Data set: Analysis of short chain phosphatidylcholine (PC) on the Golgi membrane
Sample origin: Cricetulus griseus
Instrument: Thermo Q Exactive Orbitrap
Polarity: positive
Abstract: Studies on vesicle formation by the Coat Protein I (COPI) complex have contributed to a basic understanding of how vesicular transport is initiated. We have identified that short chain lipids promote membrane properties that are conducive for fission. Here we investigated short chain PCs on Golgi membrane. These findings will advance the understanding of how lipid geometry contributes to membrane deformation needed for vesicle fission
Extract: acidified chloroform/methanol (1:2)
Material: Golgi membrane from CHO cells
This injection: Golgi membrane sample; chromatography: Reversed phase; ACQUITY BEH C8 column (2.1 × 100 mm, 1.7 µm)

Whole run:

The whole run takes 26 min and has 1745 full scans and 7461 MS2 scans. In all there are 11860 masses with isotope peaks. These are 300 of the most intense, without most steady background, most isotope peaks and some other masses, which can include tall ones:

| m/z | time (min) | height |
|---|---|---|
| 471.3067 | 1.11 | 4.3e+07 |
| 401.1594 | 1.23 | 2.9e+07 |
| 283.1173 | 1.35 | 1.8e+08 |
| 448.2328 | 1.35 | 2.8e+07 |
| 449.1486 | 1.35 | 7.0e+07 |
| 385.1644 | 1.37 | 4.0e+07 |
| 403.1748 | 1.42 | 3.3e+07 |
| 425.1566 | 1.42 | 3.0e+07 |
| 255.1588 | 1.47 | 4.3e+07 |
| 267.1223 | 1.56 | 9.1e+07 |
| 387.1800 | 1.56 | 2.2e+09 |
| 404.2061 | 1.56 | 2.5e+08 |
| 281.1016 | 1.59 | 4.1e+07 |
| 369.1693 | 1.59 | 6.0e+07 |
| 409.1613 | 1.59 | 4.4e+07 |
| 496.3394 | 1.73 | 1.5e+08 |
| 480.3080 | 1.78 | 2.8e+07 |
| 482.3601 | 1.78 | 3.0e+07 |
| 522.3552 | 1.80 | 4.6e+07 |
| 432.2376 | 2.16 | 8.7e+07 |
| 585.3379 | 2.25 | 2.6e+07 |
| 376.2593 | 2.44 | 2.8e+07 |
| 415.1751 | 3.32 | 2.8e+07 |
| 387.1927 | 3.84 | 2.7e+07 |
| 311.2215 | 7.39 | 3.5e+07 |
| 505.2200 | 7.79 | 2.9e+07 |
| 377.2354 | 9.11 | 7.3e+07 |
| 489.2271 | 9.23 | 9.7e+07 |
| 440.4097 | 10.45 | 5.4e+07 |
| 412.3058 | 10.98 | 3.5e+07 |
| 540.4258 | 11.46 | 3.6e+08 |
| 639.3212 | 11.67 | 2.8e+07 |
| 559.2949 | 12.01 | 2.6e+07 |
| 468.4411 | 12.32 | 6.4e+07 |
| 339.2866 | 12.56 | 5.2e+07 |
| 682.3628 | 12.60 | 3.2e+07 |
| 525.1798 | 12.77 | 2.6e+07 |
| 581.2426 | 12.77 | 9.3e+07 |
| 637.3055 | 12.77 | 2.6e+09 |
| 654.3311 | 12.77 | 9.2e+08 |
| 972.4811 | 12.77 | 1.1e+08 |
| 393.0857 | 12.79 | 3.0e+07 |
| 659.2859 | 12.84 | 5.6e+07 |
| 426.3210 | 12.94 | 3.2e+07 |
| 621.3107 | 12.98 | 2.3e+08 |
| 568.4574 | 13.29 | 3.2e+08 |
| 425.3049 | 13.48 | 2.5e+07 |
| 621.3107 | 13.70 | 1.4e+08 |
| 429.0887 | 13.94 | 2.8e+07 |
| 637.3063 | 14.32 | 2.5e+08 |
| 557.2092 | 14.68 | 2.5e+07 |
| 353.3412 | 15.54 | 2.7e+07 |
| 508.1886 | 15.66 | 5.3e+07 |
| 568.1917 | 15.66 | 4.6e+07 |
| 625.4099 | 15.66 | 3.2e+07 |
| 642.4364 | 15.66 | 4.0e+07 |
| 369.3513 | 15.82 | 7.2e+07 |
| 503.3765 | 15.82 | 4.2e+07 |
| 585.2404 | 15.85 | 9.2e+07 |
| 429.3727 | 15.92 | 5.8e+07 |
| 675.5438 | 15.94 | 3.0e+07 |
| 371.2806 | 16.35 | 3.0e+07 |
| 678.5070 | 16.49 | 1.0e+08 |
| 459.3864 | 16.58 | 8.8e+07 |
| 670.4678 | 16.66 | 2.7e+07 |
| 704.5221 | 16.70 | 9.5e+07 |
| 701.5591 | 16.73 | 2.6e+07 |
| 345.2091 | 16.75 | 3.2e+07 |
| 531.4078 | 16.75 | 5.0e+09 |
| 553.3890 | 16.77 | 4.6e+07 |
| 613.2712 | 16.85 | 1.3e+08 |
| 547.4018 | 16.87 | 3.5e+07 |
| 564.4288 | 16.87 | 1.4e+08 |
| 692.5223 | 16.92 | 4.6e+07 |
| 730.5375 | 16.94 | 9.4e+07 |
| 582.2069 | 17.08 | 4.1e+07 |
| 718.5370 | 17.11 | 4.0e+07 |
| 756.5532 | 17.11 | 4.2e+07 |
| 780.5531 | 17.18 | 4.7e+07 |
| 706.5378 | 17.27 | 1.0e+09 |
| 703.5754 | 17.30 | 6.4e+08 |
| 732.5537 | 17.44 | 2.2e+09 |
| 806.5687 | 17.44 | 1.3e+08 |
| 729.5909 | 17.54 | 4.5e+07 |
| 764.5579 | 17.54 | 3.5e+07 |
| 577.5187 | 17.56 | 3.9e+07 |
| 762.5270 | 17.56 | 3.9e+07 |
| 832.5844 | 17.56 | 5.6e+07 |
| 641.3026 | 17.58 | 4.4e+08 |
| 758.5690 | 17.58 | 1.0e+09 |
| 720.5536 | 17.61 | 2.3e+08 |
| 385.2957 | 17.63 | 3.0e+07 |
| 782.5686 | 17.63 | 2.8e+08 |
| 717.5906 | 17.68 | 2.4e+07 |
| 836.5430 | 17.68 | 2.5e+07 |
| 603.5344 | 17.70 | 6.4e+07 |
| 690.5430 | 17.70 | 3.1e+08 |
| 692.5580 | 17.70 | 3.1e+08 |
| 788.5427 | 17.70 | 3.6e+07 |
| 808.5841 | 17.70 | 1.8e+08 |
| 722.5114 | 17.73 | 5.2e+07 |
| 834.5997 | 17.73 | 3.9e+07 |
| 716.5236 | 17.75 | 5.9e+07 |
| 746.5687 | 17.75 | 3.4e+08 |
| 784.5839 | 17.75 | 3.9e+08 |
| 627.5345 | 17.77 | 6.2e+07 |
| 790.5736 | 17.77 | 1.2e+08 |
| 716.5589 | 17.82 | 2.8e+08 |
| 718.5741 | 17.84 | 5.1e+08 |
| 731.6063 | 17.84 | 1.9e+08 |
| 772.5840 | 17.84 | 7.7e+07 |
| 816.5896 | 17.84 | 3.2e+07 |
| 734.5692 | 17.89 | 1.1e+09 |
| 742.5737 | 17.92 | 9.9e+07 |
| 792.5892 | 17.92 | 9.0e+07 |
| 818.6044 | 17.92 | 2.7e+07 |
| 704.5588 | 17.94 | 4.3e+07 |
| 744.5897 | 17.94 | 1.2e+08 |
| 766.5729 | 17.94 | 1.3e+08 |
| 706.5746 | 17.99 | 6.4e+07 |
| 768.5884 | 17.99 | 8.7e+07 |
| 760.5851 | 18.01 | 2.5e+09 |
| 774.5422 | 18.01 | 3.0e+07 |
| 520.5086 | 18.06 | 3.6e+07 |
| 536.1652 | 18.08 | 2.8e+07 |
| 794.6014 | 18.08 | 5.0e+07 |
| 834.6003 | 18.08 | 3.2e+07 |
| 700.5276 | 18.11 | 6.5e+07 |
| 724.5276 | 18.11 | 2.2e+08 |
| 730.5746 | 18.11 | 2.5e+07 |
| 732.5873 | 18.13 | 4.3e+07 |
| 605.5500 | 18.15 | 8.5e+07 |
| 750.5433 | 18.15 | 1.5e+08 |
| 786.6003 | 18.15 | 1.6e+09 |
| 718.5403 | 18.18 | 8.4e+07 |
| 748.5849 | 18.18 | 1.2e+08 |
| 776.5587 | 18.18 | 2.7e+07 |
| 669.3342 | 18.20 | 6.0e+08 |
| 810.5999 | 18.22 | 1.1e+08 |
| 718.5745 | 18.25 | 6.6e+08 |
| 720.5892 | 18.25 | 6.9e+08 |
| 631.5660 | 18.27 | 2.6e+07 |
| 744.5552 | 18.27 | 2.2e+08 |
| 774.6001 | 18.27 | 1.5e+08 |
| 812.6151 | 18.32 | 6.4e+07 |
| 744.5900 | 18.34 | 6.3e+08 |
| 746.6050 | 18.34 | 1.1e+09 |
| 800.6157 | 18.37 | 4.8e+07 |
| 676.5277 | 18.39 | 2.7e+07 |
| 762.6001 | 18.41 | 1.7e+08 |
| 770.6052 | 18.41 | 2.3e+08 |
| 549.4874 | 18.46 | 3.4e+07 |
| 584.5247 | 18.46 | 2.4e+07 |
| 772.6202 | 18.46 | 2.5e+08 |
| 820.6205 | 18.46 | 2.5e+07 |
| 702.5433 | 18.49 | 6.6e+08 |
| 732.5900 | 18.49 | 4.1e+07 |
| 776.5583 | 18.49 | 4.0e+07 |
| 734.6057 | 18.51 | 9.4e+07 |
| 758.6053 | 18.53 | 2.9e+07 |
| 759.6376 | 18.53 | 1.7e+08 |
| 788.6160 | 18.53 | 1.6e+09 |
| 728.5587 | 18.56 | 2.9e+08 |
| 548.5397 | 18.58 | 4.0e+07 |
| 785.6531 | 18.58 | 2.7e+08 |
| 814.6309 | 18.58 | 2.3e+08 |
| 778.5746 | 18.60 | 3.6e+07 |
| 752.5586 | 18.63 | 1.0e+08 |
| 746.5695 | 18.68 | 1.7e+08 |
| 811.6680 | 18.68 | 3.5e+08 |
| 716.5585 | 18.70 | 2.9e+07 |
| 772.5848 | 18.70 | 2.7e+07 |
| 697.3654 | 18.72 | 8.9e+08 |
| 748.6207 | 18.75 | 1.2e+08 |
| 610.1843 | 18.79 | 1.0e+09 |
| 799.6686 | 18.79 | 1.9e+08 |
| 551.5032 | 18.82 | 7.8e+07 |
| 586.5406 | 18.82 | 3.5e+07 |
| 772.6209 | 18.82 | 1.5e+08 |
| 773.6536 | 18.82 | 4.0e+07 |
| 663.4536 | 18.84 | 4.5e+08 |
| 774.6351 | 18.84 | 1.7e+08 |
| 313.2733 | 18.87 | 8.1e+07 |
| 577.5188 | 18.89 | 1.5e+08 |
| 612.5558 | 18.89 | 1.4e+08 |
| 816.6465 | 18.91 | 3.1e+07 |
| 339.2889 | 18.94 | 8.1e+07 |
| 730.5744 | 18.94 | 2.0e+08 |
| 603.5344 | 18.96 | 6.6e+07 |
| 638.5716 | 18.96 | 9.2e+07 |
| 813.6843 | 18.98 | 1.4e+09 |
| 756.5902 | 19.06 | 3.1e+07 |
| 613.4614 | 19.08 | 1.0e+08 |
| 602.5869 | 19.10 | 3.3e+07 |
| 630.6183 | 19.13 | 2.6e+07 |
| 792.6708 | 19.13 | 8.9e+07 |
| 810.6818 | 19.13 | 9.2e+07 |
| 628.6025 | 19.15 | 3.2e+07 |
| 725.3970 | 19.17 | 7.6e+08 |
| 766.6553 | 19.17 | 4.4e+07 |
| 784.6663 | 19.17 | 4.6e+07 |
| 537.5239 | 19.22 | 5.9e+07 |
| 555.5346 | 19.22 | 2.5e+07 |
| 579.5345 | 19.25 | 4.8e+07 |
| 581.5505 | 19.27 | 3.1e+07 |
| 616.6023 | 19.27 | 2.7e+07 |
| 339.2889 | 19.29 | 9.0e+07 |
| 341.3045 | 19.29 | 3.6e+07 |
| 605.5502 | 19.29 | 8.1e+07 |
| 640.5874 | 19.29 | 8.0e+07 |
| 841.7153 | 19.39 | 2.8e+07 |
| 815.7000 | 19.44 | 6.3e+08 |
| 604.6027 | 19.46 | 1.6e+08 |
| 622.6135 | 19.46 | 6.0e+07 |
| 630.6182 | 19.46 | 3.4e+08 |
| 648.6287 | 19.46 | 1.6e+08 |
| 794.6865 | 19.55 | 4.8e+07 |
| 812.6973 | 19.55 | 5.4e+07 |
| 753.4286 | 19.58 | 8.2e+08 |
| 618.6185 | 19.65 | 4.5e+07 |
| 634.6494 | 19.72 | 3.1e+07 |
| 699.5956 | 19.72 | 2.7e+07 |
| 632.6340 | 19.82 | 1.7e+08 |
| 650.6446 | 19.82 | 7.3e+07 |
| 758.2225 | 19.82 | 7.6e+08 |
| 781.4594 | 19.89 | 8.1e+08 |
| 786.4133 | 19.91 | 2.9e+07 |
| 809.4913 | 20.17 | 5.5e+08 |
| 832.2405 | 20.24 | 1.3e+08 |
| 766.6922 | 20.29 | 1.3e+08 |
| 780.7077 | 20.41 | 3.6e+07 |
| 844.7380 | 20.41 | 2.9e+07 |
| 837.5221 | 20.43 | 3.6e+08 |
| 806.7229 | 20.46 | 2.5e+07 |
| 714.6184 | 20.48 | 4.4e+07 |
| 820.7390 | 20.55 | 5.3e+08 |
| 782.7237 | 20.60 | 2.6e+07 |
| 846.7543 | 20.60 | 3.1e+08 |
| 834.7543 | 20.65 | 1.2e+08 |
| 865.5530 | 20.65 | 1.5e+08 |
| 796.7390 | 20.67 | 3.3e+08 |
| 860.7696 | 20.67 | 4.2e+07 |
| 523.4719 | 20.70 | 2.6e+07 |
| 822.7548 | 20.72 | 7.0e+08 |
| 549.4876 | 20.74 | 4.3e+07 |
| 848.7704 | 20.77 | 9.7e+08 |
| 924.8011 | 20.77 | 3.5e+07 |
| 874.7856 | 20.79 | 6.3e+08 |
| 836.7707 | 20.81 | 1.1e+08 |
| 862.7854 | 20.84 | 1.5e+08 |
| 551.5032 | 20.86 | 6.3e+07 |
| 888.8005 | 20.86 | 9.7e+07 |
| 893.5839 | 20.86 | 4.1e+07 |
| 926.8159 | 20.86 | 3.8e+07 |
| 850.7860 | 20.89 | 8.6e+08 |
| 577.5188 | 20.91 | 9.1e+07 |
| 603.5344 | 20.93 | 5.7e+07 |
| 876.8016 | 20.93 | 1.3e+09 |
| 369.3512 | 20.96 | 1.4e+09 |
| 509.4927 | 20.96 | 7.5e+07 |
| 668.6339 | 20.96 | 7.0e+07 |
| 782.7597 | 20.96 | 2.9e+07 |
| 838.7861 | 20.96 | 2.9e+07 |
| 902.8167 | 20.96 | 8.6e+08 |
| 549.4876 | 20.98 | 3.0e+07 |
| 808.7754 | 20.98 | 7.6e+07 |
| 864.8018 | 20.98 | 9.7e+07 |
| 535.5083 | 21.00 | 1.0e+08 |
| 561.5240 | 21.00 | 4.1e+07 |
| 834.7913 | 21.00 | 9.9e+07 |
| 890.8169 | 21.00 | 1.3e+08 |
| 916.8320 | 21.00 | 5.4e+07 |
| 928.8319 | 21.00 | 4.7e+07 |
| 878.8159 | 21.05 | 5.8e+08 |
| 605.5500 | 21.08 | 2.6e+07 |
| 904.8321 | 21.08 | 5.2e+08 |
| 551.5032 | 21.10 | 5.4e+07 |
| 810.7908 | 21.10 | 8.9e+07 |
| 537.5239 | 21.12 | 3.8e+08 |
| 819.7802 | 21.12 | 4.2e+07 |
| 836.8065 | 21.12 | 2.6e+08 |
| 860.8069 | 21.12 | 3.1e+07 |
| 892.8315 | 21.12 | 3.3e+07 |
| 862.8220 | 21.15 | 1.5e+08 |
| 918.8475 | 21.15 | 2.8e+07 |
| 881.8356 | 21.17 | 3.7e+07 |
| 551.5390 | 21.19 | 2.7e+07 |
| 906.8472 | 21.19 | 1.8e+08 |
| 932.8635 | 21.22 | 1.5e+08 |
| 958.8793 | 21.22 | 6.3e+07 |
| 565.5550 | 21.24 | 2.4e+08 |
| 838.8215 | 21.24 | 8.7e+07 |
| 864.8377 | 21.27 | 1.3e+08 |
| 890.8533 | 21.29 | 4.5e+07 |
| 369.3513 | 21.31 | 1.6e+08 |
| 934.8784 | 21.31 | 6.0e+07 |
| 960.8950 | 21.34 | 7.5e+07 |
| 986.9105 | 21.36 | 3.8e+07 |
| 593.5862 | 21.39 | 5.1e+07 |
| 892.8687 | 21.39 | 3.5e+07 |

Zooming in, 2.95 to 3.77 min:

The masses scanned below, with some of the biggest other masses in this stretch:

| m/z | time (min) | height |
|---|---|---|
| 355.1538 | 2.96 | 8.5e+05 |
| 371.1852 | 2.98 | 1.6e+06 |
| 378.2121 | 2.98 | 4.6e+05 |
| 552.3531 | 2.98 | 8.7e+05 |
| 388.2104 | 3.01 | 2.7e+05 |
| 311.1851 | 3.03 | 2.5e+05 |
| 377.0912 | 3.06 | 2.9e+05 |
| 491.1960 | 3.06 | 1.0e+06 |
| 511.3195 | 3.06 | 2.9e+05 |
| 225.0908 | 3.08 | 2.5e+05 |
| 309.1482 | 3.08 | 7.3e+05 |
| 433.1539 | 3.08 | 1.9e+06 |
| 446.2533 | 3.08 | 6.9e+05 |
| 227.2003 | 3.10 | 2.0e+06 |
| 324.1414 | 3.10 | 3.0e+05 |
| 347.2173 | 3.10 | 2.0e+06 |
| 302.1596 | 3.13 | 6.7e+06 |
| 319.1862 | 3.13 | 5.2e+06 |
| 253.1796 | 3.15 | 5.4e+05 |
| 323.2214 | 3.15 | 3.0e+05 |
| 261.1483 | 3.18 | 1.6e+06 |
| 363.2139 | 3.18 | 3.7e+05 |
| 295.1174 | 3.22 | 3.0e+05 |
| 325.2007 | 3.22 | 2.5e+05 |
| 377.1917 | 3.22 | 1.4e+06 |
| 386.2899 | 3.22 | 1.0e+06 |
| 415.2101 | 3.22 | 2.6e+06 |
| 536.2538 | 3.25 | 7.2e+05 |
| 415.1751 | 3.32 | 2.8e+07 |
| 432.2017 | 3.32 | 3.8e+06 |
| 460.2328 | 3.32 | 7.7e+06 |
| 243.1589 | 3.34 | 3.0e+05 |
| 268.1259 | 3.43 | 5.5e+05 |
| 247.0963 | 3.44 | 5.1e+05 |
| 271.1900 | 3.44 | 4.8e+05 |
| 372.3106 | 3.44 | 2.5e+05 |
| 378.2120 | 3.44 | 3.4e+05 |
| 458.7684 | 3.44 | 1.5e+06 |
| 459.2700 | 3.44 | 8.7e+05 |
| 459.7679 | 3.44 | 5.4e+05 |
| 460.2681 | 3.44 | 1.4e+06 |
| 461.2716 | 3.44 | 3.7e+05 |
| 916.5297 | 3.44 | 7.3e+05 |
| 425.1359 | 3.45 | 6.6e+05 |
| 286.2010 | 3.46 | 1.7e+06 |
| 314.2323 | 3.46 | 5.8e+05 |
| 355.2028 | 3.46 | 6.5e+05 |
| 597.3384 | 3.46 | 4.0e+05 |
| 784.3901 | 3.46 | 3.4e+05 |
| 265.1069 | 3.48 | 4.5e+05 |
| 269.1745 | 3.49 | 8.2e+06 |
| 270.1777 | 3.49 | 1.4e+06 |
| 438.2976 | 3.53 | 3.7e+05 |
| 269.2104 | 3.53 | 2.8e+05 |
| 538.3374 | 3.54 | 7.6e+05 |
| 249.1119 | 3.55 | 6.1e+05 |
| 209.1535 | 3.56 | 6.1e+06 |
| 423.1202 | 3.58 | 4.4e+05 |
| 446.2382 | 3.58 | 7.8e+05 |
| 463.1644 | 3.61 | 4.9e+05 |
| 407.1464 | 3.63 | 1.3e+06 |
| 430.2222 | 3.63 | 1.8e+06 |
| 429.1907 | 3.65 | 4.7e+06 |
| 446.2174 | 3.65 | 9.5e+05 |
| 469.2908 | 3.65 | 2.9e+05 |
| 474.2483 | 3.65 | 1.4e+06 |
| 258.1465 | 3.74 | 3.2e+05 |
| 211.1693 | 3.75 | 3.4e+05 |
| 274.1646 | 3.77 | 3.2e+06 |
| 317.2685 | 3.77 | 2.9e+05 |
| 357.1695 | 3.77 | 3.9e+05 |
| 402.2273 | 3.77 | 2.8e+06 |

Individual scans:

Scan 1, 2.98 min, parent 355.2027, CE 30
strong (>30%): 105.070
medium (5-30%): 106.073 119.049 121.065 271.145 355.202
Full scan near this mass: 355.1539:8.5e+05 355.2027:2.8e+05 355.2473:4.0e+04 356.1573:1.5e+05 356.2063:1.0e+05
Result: Fragments with one fitting formula: 121.065 C8H9O+, 105.070 C8H9+. Ranked ion formulas (unconfirmed): C21H27N2O3+ 0.11. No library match. The spectrum may be mixed.

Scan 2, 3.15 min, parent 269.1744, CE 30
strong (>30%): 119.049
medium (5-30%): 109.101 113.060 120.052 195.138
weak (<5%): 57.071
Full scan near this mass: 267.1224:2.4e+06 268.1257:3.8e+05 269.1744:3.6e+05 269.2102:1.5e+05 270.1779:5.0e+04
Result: Ion formula C15H25O4+; adduct and structure open.
Peaks:
57.071 C4H9+
109.101 C8H13+
113.060 C6H9O2+
119.049 C8H7O+
195.138 C12H19O2+

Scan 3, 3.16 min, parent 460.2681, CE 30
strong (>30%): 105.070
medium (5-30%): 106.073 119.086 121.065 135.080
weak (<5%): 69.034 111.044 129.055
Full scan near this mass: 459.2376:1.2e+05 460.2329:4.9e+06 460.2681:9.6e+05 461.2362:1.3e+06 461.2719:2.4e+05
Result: Fragments with one fitting formula: 121.065 C8H9O+, 119.086 C9H11+, 105.070 C8H9+. Formula: undetermined. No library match. The spectrum may be mixed.

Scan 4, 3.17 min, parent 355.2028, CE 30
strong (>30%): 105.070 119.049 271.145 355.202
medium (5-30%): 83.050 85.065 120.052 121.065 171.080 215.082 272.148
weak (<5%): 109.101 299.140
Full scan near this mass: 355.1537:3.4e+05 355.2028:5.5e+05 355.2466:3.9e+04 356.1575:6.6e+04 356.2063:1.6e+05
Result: Fragments with one fitting formula: 121.065 C8H9O+, 105.070 C8H9+, 85.065 C5H9O+, 83.050 C5H7O+. Ranked ion formulas (unconfirmed): C21H27N2O3+ 0.11. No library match.

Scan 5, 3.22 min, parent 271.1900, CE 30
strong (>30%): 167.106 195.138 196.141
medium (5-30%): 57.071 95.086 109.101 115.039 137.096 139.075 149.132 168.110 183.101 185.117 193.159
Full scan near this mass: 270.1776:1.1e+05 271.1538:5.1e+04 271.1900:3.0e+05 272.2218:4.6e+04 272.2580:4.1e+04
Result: Ion C15H27O4+, likely [M+H]+ of C15H26O4; structure open.
Peaks:
57.071 C4H9+
95.086 C7H11+
109.101 C8H13+
115.039 C5H7O3+
137.096 C9H13O+
139.075 C8H11O2+
149.132 C11H17+
167.106 C10H15O2+
183.101 C10H15O3+
185.117 C10H17O3+
193.159 C13H21O+
195.138 C12H19O2+

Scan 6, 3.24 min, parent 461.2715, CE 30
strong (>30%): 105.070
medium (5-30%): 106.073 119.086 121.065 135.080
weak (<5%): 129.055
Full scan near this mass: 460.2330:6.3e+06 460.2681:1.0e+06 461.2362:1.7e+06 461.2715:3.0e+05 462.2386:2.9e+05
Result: Fragments with one fitting formula: 121.065 C8H9O+, 119.086 C9H11+, 105.070 C8H9+. Formula: undetermined. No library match. The spectrum may be mixed.

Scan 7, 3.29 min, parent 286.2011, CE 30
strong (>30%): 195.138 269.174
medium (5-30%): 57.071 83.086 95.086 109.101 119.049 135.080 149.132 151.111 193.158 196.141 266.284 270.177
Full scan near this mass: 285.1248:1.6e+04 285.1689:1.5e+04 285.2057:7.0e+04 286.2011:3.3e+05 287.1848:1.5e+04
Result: Ion C15H28NO4+, likely [M+NH4]+ of C15H24O4; structure open.
Peaks:
57.071 C4H9+
83.086 C6H11+
95.086 C7H11+
109.101 C8H13+
119.049 C8H7O+
135.080 C9H11O+
149.132 C11H17+
151.111 C10H15O+
193.158 C13H21O+
195.138 C12H19O2+
269.174 C15H25O4+

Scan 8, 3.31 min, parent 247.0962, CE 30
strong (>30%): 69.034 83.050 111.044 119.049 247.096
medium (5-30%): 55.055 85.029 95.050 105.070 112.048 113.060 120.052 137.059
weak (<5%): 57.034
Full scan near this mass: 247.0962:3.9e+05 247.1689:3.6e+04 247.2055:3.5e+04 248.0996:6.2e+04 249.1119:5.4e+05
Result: Ion formula probably C14H15O4+.
Peaks:
55.055 C4H7+
57.034 C3H5O+
69.034 C4H5O+
83.050 C5H7O+
85.029 C4H5O2+
95.050 C6H7O+
105.070 C8H9+
111.044 C6H7O2+
113.060 C6H9O2+
119.049 C8H7O+
137.059 C8H9O2+
247.096 C14H15O4+ (precursor)

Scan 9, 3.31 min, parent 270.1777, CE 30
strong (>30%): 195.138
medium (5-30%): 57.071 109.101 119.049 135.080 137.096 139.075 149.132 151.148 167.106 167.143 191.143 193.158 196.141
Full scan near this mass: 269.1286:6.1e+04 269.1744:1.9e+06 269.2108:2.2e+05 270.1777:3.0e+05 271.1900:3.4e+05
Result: Ion C15H25O4+, likely [M+H]+ of C15H24O4; structure open. What was isolated is the M+1 isotope of that ion.

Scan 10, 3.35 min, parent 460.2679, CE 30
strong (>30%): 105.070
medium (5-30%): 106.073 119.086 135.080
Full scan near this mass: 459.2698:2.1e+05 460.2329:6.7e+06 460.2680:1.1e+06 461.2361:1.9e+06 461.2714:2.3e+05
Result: Fragments with one fitting formula: 135.080 C9H11O+, 119.086 C9H11+, 105.070 C8H9+. Formula: undetermined. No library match. The spectrum may be mixed.

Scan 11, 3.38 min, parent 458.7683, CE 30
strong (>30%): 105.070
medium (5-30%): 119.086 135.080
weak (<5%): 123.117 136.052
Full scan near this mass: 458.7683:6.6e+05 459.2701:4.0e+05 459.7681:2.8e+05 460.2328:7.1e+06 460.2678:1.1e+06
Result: Fragments with one fitting formula: 119.086 C9H11+, 105.070 C8H9+. Formula: undetermined. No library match.

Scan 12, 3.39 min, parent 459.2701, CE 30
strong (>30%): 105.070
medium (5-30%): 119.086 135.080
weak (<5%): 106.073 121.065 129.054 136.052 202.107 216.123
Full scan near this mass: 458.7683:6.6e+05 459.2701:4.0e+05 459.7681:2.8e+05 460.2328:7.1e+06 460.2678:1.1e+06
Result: Fragments with one fitting formula: 119.086 C9H11+, 105.070 C8H9+. Ranked ion formulas (unconfirmed): C22H39N2O8+ 0.45. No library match. The spectrum may be mixed.

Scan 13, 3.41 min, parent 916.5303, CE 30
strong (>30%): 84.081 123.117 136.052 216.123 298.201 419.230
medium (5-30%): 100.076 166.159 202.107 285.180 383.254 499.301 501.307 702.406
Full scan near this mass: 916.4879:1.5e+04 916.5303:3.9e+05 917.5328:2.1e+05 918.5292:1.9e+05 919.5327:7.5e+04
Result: Fragments with one fitting formula: 166.159 C11H20N+, 100.076 C5H10NO+, 84.081 C5H10N+. Commonly read as 84.081 (lysine or pipecolate immonium), though other structures fit. Formula: undetermined. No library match.

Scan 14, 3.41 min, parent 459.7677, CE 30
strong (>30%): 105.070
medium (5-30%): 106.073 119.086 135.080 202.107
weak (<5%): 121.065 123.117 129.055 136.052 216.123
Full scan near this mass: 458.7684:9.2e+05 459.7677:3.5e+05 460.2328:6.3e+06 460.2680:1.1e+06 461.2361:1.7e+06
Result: Fragments with one fitting formula: 135.080 C9H11O+, 119.086 C9H11+, 105.070 C8H9+. Formula: undetermined. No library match. The spectrum may be mixed.

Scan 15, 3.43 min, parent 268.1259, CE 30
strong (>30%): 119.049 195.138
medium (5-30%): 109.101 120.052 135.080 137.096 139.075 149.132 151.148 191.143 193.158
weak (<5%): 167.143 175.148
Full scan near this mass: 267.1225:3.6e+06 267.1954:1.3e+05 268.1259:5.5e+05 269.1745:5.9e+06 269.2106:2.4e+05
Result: Ion formula C14H19O5+; adduct and structure open. What was isolated is the M+1 isotope of that ion.

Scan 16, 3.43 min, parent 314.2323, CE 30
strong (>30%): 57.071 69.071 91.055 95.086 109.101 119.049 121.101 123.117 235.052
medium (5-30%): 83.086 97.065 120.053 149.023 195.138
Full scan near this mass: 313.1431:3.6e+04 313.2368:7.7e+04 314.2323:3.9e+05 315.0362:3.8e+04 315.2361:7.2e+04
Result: Ion formula probably C17H32NO4+.
Peaks:
57.071 C4H9+
69.071 C5H9+
83.086 C6H11+
91.055 C7H7+
95.086 C7H11+
97.065 C6H9O+
109.101 C8H13+
119.049 C8H7O+
121.101 C9H13+
195.138 C12H19O2+

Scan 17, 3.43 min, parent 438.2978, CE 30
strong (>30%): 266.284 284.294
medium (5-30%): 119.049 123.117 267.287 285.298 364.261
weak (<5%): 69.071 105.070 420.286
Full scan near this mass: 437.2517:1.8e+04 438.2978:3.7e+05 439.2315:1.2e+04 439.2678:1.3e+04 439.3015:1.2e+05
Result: Ion C21H45NO6P+, likely [M+H]+ of C21H44NO6P; structure open.
Peaks:
69.071 C5H9+
105.070 C8H9+
119.049 C8H7O+
266.284 C18H36N+
364.261 C18H39NO4P+

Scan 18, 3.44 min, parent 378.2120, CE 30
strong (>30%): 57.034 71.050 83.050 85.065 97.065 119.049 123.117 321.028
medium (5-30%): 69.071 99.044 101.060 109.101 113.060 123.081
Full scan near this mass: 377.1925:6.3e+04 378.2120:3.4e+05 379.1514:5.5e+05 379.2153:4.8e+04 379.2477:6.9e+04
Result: Ion formula probably C17H32NO8+.
Peaks:
57.034 C3H5O+
69.071 C5H9+
71.050 C4H7O+
83.050 C5H7O+
85.065 C5H9O+
97.065 C6H9O+
99.044 C5H7O2+
101.060 C5H9O2+
109.101 C8H13+
113.060 C6H9O2+
119.049 C8H7O+
123.081 C8H11O+

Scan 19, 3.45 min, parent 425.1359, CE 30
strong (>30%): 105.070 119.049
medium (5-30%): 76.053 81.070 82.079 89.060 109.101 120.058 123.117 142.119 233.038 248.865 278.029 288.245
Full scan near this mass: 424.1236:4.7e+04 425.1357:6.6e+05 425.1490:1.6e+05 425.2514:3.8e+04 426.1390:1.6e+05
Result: [M+K]+ of C22H26O6; a weak lead is Cc1ccc(C2OC3COC(c4ccc(C)cc4)OC3C(C(O)CO)O2)cc1 or something close to it. Another ion of the same compound would help confirm this.
Peaks:
81.070 C6H9+
105.070 C8H9+
109.101 C8H13+
119.049 C8H7O+
120.058 C8H8O+•
233.038 C14H10KO+

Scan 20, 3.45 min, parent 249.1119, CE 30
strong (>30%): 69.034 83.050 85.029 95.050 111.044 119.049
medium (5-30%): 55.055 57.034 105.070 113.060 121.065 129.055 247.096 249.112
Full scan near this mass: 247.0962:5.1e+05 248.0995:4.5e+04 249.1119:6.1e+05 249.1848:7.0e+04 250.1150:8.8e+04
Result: Ion formula C14H17O4+; adduct and structure open.
Peaks:
55.055 C4H7+
57.034 C3H5O+
69.034 C4H5O+
83.050 C5H7O+
85.029 C4H5O2+
95.050 C6H7O+
105.070 C8H9+
111.044 C6H7O2+
113.060 C6H9O2+
119.049 C8H7O+
121.065 C8H9O+
129.055 C6H9O3+
249.112 C14H17O4+ (precursor)

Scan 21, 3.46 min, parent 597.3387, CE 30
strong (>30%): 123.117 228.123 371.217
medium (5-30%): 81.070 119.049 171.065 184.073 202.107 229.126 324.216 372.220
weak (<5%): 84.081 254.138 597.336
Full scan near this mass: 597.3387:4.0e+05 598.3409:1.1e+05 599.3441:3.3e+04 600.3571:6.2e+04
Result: Fragments with one fitting formula: 81.070 C6H9+. Formula: undetermined. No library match.

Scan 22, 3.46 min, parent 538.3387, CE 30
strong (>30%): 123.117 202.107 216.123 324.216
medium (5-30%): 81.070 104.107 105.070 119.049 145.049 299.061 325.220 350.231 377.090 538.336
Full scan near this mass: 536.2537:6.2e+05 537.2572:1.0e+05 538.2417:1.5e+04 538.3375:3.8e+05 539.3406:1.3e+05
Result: Fragments with one fitting formula: 105.070 C8H9+, 104.107 C5H14NO+, 81.070 C6H9+. Formula: undetermined. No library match.

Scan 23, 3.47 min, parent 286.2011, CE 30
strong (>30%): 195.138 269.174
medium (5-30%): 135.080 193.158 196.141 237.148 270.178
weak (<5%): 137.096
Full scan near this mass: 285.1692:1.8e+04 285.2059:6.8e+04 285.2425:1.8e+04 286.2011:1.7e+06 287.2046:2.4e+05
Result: Ion C15H28NO4+, likely [M+NH4]+ of C15H24O4; structure open.
Peaks:
135.080 C9H11O+
137.096 C9H13O+
193.158 C13H21O+
195.138 C12H19O2+
237.148 C14H21O3+

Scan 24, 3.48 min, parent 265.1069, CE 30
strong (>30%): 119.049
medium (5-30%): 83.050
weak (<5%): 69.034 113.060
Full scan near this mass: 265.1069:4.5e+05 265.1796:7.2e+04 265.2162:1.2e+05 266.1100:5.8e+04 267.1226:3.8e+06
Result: Ion formula C14H17O5+; adduct and structure open.
Peaks:
69.034 C4H5O+
83.050 C5H7O+
113.060 C6H9O2+
119.049 C8H7O+

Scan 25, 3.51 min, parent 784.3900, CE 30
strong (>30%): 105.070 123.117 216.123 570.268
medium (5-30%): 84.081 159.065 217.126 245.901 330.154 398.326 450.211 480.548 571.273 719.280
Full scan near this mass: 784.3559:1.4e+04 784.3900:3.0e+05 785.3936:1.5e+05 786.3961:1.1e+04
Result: Fragments with one fitting formula: 105.070 C8H9+, 84.081 C5H10N+. Formula: undetermined. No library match.

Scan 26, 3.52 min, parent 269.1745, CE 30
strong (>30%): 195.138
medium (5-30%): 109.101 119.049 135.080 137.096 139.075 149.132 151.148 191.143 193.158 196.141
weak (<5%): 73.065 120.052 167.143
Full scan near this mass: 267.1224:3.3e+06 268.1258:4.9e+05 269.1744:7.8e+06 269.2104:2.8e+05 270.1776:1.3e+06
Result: This mass peaks at the same time as that of scan 7, and together they fit one molecule, C15H24O4, as [M+NH4]+ there and [M+H]+ here. So this ion is probably C15H25O4+.
Peaks:
73.065 C4H9O+
109.101 C8H13+
119.049 C8H7O+
135.080 C9H11O+
137.096 C9H13O+
139.075 C8H11O2+
149.132 C11H17+
151.148 C11H19+
167.143 C11H19O+
191.143 C13H19O+
193.158 C13H21O+
195.138 C12H19O2+

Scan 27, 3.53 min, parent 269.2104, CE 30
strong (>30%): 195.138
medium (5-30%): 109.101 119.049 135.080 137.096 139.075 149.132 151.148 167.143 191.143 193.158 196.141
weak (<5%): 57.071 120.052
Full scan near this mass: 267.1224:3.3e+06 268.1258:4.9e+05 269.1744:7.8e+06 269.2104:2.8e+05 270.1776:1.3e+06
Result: Ion formula C16H29O3+; adduct and structure open.
Peaks:
57.071 C4H9+
109.101 C8H13+
119.049 C8H7O+
135.080 C9H11O+
137.096 C9H13O+
139.075 C8H11O2+
149.132 C11H17+
151.148 C11H19+
167.143 C11H19O+
191.143 C13H19O+
193.158 C13H21O+
195.138 C12H19O2+

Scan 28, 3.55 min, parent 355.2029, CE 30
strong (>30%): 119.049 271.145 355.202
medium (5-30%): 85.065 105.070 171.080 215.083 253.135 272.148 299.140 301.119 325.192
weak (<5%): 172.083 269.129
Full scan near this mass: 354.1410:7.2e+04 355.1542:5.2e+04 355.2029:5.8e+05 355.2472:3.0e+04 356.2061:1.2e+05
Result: Fragments with one fitting formula: 105.070 C8H9+, 85.065 C5H9O+. Formula: undetermined. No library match.

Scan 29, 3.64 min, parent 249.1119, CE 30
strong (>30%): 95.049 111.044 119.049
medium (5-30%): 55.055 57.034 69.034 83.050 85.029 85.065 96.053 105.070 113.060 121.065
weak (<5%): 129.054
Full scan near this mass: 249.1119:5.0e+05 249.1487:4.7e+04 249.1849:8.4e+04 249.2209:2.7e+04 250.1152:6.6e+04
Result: Ion formula C14H17O4+; adduct and structure open.
Peaks:
55.055 C4H7+
57.034 C3H5O+
69.034 C4H5O+
83.050 C5H7O+
85.029 C4H5O2+
85.065 C5H9O+
95.049 C6H7O+
105.070 C8H9+
111.044 C6H7O2+
113.060 C6H9O2+
119.049 C8H7O+
121.065 C8H9O+
129.054 C6H9O3+
Possible structures for C14H16O4 [M+H]+ (probability):
Cc1ccc(C2OCC3OC=CC(O)C3O2)cc1 (10%)
something else (90%)

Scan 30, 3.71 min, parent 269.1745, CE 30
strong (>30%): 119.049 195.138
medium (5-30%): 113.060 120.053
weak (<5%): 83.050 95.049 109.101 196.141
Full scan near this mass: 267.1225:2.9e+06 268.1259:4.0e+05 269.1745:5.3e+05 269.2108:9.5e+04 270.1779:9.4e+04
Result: This mass peaks at the same time as that of scan 7, and the two masses fit one molecule, C15H24O4, as [M+NH4]+ there and [M+H]+ here. So this ion is probably C15H25O4+.
Peaks:
83.050 C5H7O+
95.049 C6H7O+
109.101 C8H13+
113.060 C6H9O2+
119.049 C8H7O+
195.138 C12H19O2+

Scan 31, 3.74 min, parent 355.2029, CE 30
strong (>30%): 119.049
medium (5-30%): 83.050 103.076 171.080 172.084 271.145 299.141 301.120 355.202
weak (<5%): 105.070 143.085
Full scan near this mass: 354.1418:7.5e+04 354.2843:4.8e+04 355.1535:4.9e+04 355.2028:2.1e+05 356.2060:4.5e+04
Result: Fragments with one fitting formula: 103.076 C5H11O2+, 83.050 C5H7O+. Ranked ion formulas (unconfirmed): C19H32O4P+ 0.36. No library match.

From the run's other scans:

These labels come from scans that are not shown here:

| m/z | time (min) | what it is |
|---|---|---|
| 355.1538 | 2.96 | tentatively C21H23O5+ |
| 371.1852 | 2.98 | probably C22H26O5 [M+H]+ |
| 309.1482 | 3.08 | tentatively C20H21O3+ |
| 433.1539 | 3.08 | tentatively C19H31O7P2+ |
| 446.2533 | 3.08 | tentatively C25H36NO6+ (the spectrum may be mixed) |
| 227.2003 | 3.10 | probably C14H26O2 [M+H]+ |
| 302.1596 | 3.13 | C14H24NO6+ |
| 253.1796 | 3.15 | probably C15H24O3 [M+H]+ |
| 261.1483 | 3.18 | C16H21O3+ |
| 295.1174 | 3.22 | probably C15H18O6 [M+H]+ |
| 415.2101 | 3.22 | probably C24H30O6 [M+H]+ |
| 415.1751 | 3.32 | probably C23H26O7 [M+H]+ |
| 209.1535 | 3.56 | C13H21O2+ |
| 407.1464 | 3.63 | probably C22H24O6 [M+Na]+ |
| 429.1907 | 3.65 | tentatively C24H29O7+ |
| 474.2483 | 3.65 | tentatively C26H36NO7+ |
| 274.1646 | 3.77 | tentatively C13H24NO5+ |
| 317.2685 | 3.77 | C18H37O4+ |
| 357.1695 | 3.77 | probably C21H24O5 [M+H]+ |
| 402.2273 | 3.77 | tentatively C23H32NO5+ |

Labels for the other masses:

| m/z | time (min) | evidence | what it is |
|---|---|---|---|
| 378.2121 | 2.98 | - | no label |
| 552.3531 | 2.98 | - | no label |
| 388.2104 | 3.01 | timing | probably [M+NH4]+ of the molecule that gives 371.1852 (C22H26O5) |
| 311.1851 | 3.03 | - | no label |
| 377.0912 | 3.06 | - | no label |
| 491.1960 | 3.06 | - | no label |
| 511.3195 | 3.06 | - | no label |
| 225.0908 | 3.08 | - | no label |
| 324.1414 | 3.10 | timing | probably [M+Na]+ of the molecule that gives 302.1596 (C14H23NO6) |
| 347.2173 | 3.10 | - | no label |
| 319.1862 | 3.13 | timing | probably [M+NH4]+ of the molecule that gives 302.1596 (C14H23NO6) |
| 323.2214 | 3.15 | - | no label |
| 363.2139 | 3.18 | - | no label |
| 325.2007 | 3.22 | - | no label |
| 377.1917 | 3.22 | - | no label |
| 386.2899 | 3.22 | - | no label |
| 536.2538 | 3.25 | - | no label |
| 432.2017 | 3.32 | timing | probably [M+NH4]+ of the molecule that gives 415.1751 (C23H26O7) |
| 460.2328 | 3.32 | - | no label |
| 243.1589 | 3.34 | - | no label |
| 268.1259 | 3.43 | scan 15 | perhaps an isotope peak of C14H19O5+ |
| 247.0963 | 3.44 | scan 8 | tentatively C14H15O4+ |
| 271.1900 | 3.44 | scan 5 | probably C15H26O4 [M+H]+ |
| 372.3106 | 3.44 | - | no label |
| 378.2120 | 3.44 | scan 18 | tentatively C17H32NO8+ |
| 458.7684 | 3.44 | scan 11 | no label |
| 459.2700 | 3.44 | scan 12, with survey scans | probably an isotope peak of 458.7684 |
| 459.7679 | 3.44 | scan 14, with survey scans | probably an isotope peak of 458.7684 |
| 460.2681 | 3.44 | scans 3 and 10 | no label |
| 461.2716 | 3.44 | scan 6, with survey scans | probably an isotope peak of 460.2681 |
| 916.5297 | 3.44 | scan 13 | no label |
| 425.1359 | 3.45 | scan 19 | tentatively Cc1ccc(C2OC3COC(c4ccc(C)cc4)OC3C(C(O)CO)O2)cc1 or an isomer, C22H26O6 [M+K]+ |
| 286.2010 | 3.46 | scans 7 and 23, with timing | probably [M+NH4]+ of the molecule that gives 269.1745 (C15H24O4) |
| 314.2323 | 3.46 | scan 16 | tentatively C17H32NO4+ |
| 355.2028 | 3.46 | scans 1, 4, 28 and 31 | no label |
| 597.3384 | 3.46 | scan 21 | no label |
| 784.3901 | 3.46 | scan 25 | no label |
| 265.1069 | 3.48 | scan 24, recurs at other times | C14H17O5+ (perhaps background, or a peak's tail) |
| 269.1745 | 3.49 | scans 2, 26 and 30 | probably C15H24O4 [M+H]+ |
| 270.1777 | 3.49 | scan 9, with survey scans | probably an isotope peak of 269.1745 |
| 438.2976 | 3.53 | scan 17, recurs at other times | probably C21H44NO6P [M+H]+ (perhaps background, or a peak's tail) |
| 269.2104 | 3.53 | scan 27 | C16H29O3+ |
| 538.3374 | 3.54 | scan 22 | no label |
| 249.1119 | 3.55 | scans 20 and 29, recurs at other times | C14H17O4+ (perhaps background, or a peak's tail) |
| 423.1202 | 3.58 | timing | probably [M+K]+ of the molecule that gives 407.1464 (C22H24O6) |
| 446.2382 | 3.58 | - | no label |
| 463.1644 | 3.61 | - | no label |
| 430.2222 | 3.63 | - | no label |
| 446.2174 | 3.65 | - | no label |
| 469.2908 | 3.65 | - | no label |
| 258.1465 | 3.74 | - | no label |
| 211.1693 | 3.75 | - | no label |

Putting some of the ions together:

- At 2.98 min, 2 masses probably come from one molecule, C22H26O5: 371.1852 [M+H]+ and 388.2104 [M+NH4]+.
- At 3.13 min, 3 masses probably come from one molecule, C14H23NO6: 302.1596 [M+H]+, 324.1414 [M+Na]+ and 319.1862 [M+NH4]+.
- At 3.32 min, 2 masses probably come from one molecule, C23H26O7: 415.1751 [M+H]+ and 432.2017 [M+NH4]+.
- At 3.49 min, 2 masses probably come from one molecule, C15H24O4: 269.1745 [M+H]+ and 286.2010 [M+NH4]+.
- At 3.63 min, 2 masses probably come from one molecule, C22H24O6: 407.1464 [M+Na]+ and 423.1202 [M+K]+.